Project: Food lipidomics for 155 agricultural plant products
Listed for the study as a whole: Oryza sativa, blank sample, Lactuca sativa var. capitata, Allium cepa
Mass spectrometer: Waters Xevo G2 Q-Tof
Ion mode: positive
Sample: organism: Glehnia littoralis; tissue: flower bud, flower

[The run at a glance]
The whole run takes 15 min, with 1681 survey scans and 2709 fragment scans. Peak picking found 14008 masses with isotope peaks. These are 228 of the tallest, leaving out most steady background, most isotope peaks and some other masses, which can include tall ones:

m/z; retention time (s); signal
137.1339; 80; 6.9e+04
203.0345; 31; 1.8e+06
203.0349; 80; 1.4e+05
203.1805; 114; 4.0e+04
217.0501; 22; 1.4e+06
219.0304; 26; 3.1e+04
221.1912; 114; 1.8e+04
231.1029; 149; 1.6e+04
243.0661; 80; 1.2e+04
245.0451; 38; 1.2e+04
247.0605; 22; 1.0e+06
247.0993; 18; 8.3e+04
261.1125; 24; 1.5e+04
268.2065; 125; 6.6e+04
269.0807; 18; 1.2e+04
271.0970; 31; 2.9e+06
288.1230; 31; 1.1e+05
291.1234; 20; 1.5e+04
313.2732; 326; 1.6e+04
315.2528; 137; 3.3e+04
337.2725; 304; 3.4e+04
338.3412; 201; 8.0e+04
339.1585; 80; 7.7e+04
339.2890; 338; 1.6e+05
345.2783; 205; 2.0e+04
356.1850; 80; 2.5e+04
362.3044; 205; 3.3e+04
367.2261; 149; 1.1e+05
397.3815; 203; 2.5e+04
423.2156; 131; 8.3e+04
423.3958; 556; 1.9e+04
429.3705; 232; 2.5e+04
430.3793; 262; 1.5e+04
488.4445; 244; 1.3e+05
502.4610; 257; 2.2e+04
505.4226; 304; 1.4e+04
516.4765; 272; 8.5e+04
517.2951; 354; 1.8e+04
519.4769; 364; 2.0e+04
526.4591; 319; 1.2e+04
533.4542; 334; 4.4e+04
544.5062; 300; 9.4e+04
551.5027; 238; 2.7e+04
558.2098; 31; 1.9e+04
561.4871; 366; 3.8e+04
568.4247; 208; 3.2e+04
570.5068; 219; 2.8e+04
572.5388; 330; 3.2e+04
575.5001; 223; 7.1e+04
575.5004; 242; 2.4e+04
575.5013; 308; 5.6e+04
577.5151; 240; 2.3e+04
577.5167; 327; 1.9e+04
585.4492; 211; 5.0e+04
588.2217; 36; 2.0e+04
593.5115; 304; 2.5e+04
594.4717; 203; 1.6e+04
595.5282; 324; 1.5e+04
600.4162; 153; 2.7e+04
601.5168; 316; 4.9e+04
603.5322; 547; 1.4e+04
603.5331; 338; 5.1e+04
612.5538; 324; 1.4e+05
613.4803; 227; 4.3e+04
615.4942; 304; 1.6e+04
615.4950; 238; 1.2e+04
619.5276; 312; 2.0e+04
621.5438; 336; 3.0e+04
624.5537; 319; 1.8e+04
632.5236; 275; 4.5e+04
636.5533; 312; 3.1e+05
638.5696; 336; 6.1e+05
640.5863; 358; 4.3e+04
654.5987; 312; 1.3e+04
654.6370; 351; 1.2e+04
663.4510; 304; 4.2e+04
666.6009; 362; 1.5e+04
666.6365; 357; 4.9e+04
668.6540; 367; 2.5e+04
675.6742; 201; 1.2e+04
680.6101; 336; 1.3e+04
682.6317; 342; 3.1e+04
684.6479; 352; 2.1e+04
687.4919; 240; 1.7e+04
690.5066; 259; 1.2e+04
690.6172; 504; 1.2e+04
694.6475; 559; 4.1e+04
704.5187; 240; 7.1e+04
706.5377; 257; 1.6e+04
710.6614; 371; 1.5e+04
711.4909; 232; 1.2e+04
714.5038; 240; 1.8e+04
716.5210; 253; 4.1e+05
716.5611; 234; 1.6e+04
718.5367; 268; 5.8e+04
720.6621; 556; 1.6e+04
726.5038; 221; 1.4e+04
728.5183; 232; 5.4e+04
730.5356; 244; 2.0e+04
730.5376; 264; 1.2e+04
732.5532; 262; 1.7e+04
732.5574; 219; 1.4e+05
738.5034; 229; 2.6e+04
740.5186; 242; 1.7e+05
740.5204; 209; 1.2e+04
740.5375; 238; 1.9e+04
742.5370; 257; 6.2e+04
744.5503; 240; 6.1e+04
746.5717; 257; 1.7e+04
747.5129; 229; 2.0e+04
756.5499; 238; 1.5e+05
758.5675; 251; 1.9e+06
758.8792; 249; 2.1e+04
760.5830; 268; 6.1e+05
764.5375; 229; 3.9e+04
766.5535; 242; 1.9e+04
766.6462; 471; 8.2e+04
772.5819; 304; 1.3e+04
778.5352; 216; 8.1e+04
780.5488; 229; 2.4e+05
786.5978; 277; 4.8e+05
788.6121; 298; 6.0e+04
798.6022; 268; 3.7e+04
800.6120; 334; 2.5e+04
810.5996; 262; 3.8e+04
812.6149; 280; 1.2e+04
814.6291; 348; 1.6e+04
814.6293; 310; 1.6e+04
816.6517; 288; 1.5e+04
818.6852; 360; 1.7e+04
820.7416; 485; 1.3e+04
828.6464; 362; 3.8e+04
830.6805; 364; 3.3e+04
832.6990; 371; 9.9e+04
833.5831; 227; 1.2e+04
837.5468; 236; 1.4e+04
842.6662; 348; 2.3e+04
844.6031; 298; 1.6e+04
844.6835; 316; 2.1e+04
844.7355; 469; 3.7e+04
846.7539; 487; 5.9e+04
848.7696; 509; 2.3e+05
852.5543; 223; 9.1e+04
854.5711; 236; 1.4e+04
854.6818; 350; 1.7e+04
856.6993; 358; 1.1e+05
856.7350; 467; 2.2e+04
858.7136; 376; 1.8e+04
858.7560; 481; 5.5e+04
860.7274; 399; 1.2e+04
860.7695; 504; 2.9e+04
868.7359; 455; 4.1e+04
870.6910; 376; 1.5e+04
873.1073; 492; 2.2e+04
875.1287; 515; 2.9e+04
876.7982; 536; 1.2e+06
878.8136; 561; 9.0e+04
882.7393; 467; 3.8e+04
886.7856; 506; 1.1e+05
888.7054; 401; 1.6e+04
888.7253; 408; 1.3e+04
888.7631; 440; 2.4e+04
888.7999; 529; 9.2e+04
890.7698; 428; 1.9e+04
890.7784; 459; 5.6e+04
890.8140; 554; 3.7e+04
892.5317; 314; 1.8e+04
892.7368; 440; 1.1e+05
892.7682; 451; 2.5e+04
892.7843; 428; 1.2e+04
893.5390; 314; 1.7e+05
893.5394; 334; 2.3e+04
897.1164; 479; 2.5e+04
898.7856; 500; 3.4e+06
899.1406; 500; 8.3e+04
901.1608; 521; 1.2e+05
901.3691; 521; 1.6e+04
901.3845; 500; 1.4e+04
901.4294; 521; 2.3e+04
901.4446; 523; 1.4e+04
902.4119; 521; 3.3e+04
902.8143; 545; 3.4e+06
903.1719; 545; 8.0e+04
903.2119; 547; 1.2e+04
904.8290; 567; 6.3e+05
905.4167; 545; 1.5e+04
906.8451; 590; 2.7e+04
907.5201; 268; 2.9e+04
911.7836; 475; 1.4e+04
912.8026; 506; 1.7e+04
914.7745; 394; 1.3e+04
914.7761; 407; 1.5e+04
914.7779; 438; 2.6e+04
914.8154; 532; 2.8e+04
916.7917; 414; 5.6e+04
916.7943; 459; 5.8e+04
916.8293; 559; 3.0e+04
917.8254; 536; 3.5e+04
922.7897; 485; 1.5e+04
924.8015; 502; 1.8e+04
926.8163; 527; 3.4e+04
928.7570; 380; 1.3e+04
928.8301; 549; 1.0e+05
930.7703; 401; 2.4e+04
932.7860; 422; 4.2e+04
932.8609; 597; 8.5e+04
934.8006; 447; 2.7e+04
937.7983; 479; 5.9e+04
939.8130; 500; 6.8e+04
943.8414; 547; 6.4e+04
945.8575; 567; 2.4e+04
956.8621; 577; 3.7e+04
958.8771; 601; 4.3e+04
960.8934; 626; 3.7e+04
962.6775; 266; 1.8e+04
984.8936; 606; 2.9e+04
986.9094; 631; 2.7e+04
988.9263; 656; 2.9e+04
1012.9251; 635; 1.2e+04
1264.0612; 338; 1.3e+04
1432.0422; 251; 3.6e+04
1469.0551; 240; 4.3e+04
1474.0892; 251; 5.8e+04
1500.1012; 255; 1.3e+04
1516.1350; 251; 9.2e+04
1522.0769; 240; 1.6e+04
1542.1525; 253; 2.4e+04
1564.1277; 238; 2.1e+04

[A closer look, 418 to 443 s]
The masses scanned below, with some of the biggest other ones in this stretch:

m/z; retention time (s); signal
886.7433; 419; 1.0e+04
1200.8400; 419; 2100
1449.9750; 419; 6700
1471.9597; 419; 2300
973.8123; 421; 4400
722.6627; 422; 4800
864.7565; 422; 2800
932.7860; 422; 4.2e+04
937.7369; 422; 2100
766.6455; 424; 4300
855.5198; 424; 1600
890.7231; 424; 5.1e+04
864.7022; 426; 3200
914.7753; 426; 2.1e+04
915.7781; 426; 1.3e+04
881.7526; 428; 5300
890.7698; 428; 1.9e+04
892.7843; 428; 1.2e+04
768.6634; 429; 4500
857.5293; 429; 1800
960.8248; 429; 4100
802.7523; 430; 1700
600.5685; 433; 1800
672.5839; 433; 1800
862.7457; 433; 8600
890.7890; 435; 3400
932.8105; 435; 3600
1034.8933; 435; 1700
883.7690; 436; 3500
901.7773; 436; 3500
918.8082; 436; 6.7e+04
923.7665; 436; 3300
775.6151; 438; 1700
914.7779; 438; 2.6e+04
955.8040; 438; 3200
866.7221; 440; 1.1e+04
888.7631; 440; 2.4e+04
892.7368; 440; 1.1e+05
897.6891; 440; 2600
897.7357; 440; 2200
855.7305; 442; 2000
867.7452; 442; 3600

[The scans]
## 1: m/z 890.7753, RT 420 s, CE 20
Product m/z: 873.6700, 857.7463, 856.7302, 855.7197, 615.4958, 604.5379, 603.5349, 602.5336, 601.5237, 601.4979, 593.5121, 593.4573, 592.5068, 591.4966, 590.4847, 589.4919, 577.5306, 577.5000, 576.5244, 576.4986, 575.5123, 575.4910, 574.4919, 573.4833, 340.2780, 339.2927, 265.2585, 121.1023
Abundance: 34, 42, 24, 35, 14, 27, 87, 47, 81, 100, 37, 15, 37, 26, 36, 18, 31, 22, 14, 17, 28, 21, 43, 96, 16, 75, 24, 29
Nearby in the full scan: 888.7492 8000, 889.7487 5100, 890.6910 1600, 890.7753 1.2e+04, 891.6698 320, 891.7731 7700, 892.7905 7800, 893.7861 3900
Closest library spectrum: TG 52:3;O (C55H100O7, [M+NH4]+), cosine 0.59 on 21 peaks; too weak to name it. No formula scored well. Low-mass fragments fit 121.1023 C9H13+.

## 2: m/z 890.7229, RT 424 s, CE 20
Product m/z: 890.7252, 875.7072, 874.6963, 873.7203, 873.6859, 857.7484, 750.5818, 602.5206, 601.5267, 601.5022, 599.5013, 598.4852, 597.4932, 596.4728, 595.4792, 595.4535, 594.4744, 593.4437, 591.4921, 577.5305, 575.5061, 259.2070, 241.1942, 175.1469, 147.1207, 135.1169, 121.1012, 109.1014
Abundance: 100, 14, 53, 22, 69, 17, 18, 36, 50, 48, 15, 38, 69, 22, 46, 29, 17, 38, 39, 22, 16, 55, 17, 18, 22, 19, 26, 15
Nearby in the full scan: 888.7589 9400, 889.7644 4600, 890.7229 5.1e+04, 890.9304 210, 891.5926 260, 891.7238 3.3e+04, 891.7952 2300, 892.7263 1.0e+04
Tentative composition C57H96NO6+. Likely class: Glycerolipids.
Fragment ions:
890.7252 = C57H96NO6+ precursor
874.6963 = C56H92NO6+
602.5206 = C38H68NO4+
601.5267 = C39H69O4+
601.5022 = C42H65O2+
599.5013 = C39H67O4+
598.4852 = C38H64NO4+
597.4932 = C39H65O4+
596.4728 = C38H62NO4+
595.4792 = C39H63O4+
594.4744 = C35H64NO6+
575.5061 = C37H67O4+
259.2070 = C18H27O+
241.1942 = C18H25+
135.1169 = C10H15+
121.1012 = C9H13+
109.1014 = C8H13+

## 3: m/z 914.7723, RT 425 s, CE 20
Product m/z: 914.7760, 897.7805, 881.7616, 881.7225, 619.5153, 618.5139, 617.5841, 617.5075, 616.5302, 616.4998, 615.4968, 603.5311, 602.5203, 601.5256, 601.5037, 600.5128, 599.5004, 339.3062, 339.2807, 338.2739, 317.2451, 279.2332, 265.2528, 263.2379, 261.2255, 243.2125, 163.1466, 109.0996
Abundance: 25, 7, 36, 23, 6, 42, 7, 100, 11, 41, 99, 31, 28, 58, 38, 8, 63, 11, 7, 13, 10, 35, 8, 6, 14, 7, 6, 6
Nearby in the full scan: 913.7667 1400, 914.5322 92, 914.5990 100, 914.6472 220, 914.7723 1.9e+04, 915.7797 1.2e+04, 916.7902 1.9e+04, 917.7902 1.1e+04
Composition C57H104NO7+; not identified further. Likely class: Glycerolipids.
Fragment ions:
914.7760 = C57H104NO7+ precursor
617.5841 = C41H77O3+
616.5302 = C39H70NO4+
615.4968 = C39H67O5+
602.5203 = C38H68NO4+
601.5256 = C39H69O4+
601.5037 = C35H69O7+
339.3062 = C25H39+
338.2739 = C20H36NO3+
279.2332 = C18H31O2+
265.2528 = C18H33O+
263.2379 = C18H31O+
243.2125 = C18H27+

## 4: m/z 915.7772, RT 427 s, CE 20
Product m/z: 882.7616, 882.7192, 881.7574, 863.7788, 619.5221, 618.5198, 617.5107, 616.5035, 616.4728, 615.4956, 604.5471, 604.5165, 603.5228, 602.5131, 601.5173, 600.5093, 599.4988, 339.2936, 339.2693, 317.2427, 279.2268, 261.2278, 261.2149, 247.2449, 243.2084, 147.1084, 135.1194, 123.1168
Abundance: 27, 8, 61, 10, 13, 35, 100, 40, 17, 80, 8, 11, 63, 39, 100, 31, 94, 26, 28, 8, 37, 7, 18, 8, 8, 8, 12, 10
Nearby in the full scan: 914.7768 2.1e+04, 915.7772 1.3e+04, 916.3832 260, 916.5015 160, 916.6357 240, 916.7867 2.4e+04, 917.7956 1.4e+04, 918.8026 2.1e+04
Composition C57H104NO7+; not identified further. Likely class: Glycerolipids. The selected precursor is its M+1 isotope peak.

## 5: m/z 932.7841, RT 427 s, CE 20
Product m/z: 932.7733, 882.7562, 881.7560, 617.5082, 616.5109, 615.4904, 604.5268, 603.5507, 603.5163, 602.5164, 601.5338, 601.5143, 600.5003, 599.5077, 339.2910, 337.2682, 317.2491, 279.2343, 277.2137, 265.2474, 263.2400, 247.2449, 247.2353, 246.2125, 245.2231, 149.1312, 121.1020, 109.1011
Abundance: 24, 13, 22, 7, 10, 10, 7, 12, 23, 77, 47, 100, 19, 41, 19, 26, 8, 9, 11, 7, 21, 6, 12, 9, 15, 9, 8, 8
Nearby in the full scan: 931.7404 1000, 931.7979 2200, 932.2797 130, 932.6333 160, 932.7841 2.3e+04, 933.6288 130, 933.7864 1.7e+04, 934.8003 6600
Tentative composition C57H106NO8+.
Fragment ions:
882.7562 = C56H100NO6+
615.4904 = C35H67O8+
602.5164 = C38H68NO4+
600.5003 = C38H66NO4+
599.5077 = C39H67O4+
339.2910 = C21H39O3+
317.2491 = C21H33O2+
279.2343 = C18H31O2+
263.2400 = C18H31O+
247.2449 = C18H31+
121.1020 = C9H13+
109.1011 = C8H13+

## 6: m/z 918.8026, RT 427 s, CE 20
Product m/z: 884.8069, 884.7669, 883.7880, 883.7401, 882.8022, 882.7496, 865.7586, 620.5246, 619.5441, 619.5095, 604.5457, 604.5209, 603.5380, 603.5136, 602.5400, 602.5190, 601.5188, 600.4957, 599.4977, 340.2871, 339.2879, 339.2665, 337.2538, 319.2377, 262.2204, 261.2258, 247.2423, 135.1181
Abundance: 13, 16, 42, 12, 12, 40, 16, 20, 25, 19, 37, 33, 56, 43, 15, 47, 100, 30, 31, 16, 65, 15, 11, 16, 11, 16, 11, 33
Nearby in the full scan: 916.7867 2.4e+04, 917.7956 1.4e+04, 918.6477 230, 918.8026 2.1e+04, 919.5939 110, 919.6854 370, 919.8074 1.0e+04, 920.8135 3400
Tentative composition C57H108NO7+.
Fragment ions:
884.7669 = C56H102NO6+
882.8022 = C57H104NO5+
620.5246 = C38H70NO5+
604.5209 = C34H70NO7+
603.5380 = C39H71O4+
602.5400 = C35H72NO6+
602.5190 = C38H68NO4+
601.5188 = C39H69O4+
340.2871 = C20H38NO3+
339.2879 = C21H39O3+
337.2538 = C24H33O+
262.2204 = C17H28NO+
247.2423 = C18H31+
135.1181 = C10H15+

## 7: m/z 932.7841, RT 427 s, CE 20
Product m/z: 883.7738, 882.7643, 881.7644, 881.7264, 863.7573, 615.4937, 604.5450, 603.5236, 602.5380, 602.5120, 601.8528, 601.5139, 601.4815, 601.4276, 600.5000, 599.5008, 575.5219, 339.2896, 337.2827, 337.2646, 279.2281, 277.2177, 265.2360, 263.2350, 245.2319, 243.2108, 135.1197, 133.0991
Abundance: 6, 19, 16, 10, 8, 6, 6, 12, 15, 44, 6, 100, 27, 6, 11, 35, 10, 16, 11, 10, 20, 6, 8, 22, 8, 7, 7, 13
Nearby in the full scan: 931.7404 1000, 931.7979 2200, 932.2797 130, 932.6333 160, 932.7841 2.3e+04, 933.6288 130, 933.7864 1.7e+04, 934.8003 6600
Tentative composition C57H106NO8+. A better scan would help confirm this.
Fragment ions:
882.7643 = C56H100NO6+
603.5236 = C35H71O7+
602.5380 = C35H72NO6+
602.5120 = C38H68NO4+
601.4815 = C38H65O5+
600.5000 = C38H66NO4+
599.5008 = C39H67O4+
339.2896 = C21H39O3+
277.2177 = C18H29O2+
243.2108 = C18H27+

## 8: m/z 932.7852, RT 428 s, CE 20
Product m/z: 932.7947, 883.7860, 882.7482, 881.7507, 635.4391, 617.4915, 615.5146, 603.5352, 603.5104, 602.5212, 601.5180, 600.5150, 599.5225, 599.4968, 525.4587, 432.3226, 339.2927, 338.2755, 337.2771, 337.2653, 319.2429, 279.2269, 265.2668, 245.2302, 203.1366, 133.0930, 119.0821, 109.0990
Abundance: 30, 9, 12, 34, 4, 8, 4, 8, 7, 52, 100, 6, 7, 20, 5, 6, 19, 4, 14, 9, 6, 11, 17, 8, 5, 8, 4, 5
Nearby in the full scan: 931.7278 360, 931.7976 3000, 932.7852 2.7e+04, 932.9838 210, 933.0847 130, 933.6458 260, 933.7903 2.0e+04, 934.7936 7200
Tentative composition C57H106NO8+.
Fragment ions:
932.7947 = C57H106NO8+ precursor
603.5352 = C39H71O4+
602.5212 = C38H68NO4+
601.5180 = C39H69O4+
599.5225 = C36H71O6+
599.4968 = C35H67O7+
339.2927 = C21H39O3+
337.2771 = C21H37O3+
319.2429 = C24H31+

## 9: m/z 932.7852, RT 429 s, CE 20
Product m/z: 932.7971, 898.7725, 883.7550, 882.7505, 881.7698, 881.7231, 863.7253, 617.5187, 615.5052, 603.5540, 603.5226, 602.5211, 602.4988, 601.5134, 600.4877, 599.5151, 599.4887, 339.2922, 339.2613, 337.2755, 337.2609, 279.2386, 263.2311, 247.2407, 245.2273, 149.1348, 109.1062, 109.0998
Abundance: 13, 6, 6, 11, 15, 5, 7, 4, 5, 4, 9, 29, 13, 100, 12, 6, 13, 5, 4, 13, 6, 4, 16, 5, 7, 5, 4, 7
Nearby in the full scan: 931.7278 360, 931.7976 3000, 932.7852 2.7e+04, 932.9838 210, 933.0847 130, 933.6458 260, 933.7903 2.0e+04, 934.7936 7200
Tentative composition C57H106NO8+.
Fragment ions:
932.7971 = C57H106NO8+ precursor
617.5187 = C39H69O5+
615.5052 = C39H67O5+
602.5211 = C38H68NO4+
602.4988 = C34H68NO7+
600.4877 = C34H66NO7+
599.4887 = C35H67O7+
339.2922 = C21H39O3+
337.2755 = C21H37O3+
337.2609 = C17H37O6+
245.2273 = C18H29+

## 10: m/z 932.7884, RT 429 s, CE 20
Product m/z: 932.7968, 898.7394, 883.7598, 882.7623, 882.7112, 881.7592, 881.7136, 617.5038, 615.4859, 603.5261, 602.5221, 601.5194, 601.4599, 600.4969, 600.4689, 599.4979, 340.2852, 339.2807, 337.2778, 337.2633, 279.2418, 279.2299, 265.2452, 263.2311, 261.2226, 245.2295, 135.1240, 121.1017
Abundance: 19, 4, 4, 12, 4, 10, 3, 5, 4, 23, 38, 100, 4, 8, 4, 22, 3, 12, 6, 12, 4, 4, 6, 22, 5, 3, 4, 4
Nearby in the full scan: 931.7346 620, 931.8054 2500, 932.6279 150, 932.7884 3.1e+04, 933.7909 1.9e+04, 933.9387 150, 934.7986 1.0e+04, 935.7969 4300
Tentative composition C57H106NO8+. Likely class: Glycerolipids.
Fragment ions:
932.7968 = C57H106NO8+ precursor
882.7623 = C56H100NO6+
617.5038 = C35H69O8+
615.4859 = C35H67O8+
601.5194 = C39H69O4+
600.4969 = C38H66NO4+
261.2226 = C18H29O+
121.1017 = C9H13+

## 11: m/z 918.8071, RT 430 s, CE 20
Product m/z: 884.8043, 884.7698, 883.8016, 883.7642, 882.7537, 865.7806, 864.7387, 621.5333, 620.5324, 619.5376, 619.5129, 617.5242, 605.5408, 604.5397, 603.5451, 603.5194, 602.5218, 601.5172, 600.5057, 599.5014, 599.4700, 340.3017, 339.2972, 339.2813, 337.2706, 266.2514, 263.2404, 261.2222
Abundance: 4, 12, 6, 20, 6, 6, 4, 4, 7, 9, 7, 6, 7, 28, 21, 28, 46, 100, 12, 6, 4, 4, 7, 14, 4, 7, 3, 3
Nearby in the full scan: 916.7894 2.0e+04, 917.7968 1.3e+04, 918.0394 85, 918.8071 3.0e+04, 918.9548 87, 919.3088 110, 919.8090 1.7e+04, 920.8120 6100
Tentative composition C57H108NO7+. Likely class: Glycerolipids.
Fragment ions:
884.7698 = C56H102NO6+
620.5324 = C38H70NO5+
619.5376 = C39H71O5+
601.5172 = C39H69O4+
266.2514 = C17H32NO+

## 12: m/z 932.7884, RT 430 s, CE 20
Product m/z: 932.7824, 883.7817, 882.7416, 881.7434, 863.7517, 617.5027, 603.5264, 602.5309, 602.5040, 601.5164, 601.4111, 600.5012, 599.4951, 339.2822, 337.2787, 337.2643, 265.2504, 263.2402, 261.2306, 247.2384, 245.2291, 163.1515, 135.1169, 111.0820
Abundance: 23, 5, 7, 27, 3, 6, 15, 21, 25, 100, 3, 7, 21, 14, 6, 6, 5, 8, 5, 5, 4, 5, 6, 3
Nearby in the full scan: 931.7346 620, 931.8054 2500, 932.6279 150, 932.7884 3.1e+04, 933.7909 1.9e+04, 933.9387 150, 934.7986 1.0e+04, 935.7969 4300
Tentative composition C57H106NO8+.

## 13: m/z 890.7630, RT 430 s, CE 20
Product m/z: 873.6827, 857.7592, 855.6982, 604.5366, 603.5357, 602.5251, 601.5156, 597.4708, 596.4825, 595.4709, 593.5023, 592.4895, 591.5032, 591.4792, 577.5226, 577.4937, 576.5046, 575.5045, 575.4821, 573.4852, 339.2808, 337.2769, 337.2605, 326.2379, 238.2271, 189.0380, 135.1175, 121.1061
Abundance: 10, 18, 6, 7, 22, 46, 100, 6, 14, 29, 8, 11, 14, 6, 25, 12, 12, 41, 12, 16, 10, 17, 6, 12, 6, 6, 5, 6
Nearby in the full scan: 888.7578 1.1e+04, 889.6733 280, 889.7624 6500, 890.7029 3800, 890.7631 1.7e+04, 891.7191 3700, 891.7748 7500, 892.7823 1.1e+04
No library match. No formula scored well. Low-mass fragments fit 135.1175 C10H15+.

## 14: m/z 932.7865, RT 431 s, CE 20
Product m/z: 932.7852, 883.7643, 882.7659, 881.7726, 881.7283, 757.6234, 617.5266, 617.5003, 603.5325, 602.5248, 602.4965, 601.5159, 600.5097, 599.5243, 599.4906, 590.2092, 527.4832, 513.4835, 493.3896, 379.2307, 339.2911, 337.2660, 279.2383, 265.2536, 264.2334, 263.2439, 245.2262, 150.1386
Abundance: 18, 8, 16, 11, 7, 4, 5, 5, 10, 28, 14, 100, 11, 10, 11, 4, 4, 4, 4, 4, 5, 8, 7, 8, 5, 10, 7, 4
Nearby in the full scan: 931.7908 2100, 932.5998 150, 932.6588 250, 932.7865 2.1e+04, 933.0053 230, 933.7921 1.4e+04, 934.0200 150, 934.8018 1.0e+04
Tentative composition C57H106NO8+.
Fragment ions:
932.7852 = C57H106NO8+ precursor
882.7659 = C56H100NO6+
617.5003 = C35H69O8+
603.5325 = C39H71O4+
602.4965 = C34H68NO7+
599.5243 = C36H71O6+
599.4906 = C35H67O7+
527.4832 = C36H63O2+
339.2911 = C21H39O3+
265.2536 = C18H33O+
264.2334 = C17H30NO+
245.2262 = C18H29+

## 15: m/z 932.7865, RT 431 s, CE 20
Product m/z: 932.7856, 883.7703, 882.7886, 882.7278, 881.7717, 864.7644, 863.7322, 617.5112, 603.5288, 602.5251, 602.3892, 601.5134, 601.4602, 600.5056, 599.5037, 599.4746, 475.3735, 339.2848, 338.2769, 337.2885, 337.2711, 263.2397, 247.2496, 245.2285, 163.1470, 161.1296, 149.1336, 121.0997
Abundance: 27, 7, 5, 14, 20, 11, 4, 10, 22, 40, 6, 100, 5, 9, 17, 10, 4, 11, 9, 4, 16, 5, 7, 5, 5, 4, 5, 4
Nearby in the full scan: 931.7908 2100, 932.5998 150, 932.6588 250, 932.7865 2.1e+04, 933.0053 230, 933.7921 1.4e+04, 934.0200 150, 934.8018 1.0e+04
Tentative composition C57H106NO8+.
Fragment ions:
932.7856 = C57H106NO8+ precursor
864.7644 = C53H102NO7+
863.7322 = C53H99O8+
600.5056 = C38H66NO4+
599.5037 = C39H67O4+
337.2885 = C25H37+
263.2397 = C18H31O+
245.2285 = C18H29+
149.1336 = C11H17+

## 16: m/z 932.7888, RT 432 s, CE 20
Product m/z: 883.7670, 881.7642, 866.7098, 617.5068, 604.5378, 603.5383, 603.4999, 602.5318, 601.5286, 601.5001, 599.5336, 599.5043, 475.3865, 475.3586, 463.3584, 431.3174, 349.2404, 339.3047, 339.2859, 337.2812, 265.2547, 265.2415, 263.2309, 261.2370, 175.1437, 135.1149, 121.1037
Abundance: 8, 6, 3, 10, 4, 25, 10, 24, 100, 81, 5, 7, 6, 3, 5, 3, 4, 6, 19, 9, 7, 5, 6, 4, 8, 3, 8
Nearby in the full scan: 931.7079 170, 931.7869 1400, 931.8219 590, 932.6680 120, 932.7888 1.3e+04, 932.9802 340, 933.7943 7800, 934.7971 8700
Tentative composition C57H106NO8+.
Fragment ions:
617.5068 = C35H69O8+
603.5383 = C39H71O4+
603.4999 = C38H67O5+
599.5043 = C39H67O4+
463.3584 = C32H47O2+
339.3047 = C25H39+
265.2547 = C18H33O+

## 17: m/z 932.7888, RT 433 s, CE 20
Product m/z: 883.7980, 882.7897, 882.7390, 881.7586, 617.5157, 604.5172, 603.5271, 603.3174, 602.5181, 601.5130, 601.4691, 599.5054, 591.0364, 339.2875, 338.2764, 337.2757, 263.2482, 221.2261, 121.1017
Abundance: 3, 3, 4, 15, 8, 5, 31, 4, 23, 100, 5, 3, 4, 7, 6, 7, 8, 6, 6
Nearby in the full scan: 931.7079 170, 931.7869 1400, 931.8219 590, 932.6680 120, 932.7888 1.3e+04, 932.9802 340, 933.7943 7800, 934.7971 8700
Tentative composition C57H106NO8+.
Fragment ions:
617.5157 = C39H69O5+
604.5172 = C34H70NO7+
603.5271 = C35H71O7+
601.4691 = C34H65O8+
337.2757 = C21H37O3+
221.2261 = C16H29+
121.1017 = C9H13+

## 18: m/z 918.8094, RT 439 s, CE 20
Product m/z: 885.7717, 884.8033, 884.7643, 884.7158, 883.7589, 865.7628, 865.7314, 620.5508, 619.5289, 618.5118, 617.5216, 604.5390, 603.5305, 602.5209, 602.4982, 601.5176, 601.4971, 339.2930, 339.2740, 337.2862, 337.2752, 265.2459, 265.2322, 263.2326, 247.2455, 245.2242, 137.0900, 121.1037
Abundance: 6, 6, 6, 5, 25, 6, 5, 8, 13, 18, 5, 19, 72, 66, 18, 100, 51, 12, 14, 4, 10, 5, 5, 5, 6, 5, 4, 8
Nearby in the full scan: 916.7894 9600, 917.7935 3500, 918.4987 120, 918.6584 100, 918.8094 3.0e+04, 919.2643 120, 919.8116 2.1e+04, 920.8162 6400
Composition C57H108NO7+; not identified further. Likely class: Glycerolipids.
Fragment ions:
865.7628 = C57H101O5+
620.5508 = C35H74NO7+
619.5289 = C39H71O5+
618.5118 = C38H68NO5+
617.5216 = C39H69O5+
602.5209 = C38H68NO4+
601.5176 = C39H69O4+
339.2930 = C21H39O3+
337.2752 = C21H37O3+
247.2455 = C18H31+

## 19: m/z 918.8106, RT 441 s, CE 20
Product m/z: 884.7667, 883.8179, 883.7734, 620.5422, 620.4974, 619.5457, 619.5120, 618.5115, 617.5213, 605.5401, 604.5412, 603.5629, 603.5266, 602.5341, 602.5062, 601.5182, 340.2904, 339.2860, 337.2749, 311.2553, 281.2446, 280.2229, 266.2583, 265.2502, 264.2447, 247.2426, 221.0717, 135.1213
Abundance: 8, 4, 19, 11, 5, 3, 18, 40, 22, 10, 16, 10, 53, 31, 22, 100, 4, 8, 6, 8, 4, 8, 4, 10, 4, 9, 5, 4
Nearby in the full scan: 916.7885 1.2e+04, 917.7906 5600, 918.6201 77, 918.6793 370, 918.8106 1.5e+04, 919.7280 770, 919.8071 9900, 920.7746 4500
Tentative composition C57H108NO7+. Likely class: Glycerolipids.
Fragment ions:
884.7667 = C56H102NO6+
883.7734 = C57H103O6+
620.4974 = C37H66NO6+
618.5115 = C38H68NO5+
617.5213 = C39H69O5+
605.5401 = C35H73O7+
603.5629 = C36H75O6+
603.5266 = C35H71O7+
602.5341 = C35H72NO6+
602.5062 = C34H68NO7+
601.5182 = C39H69O4+
337.2749 = C21H37O3+
247.2426 = C18H31+

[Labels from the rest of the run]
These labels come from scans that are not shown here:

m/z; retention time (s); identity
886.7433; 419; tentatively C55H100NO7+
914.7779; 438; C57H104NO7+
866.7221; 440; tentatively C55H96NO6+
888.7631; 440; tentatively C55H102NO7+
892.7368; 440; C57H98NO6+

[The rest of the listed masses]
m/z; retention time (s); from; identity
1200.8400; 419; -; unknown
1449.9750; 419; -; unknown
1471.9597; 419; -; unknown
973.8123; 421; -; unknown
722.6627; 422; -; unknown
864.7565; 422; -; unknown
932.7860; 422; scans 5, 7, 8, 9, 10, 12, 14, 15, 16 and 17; tentatively C57H106NO8+
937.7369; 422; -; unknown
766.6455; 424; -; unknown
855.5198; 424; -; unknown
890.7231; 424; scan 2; tentatively C57H96NO6+
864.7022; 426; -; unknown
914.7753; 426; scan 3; C57H104NO7+
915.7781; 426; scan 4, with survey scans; probably an isotope peak of 914.7753
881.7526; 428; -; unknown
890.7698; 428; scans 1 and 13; unknown
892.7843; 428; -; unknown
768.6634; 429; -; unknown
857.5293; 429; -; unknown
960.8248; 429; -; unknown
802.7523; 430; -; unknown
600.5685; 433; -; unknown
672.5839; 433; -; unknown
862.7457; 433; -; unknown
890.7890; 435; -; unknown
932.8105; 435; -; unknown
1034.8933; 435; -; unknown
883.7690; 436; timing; probably [M+H-H2O]+ of the molecule that gives 918.8082 (tentatively C57H104O7)
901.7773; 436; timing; probably [M+H]+ of the molecule that gives 918.8082 (tentatively C57H104O7)
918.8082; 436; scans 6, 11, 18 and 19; tentatively C57H108NO7+, which with 901.7773, 923.7665 and 883.7690 fits [M+NH4]+ of C57H104O7
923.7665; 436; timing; probably [M+Na]+ of the molecule that gives 918.8082 (tentatively C57H104O7)
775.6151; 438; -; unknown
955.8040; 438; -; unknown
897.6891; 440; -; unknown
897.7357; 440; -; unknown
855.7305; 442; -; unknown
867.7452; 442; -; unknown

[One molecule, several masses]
- At 436 s, 4 masses probably come from one molecule, C57H104O7: 918.8082 [M+NH4]+, 901.7773 [M+H]+, 923.7665 [M+Na]+ and 883.7690 [M+H-H2O]+.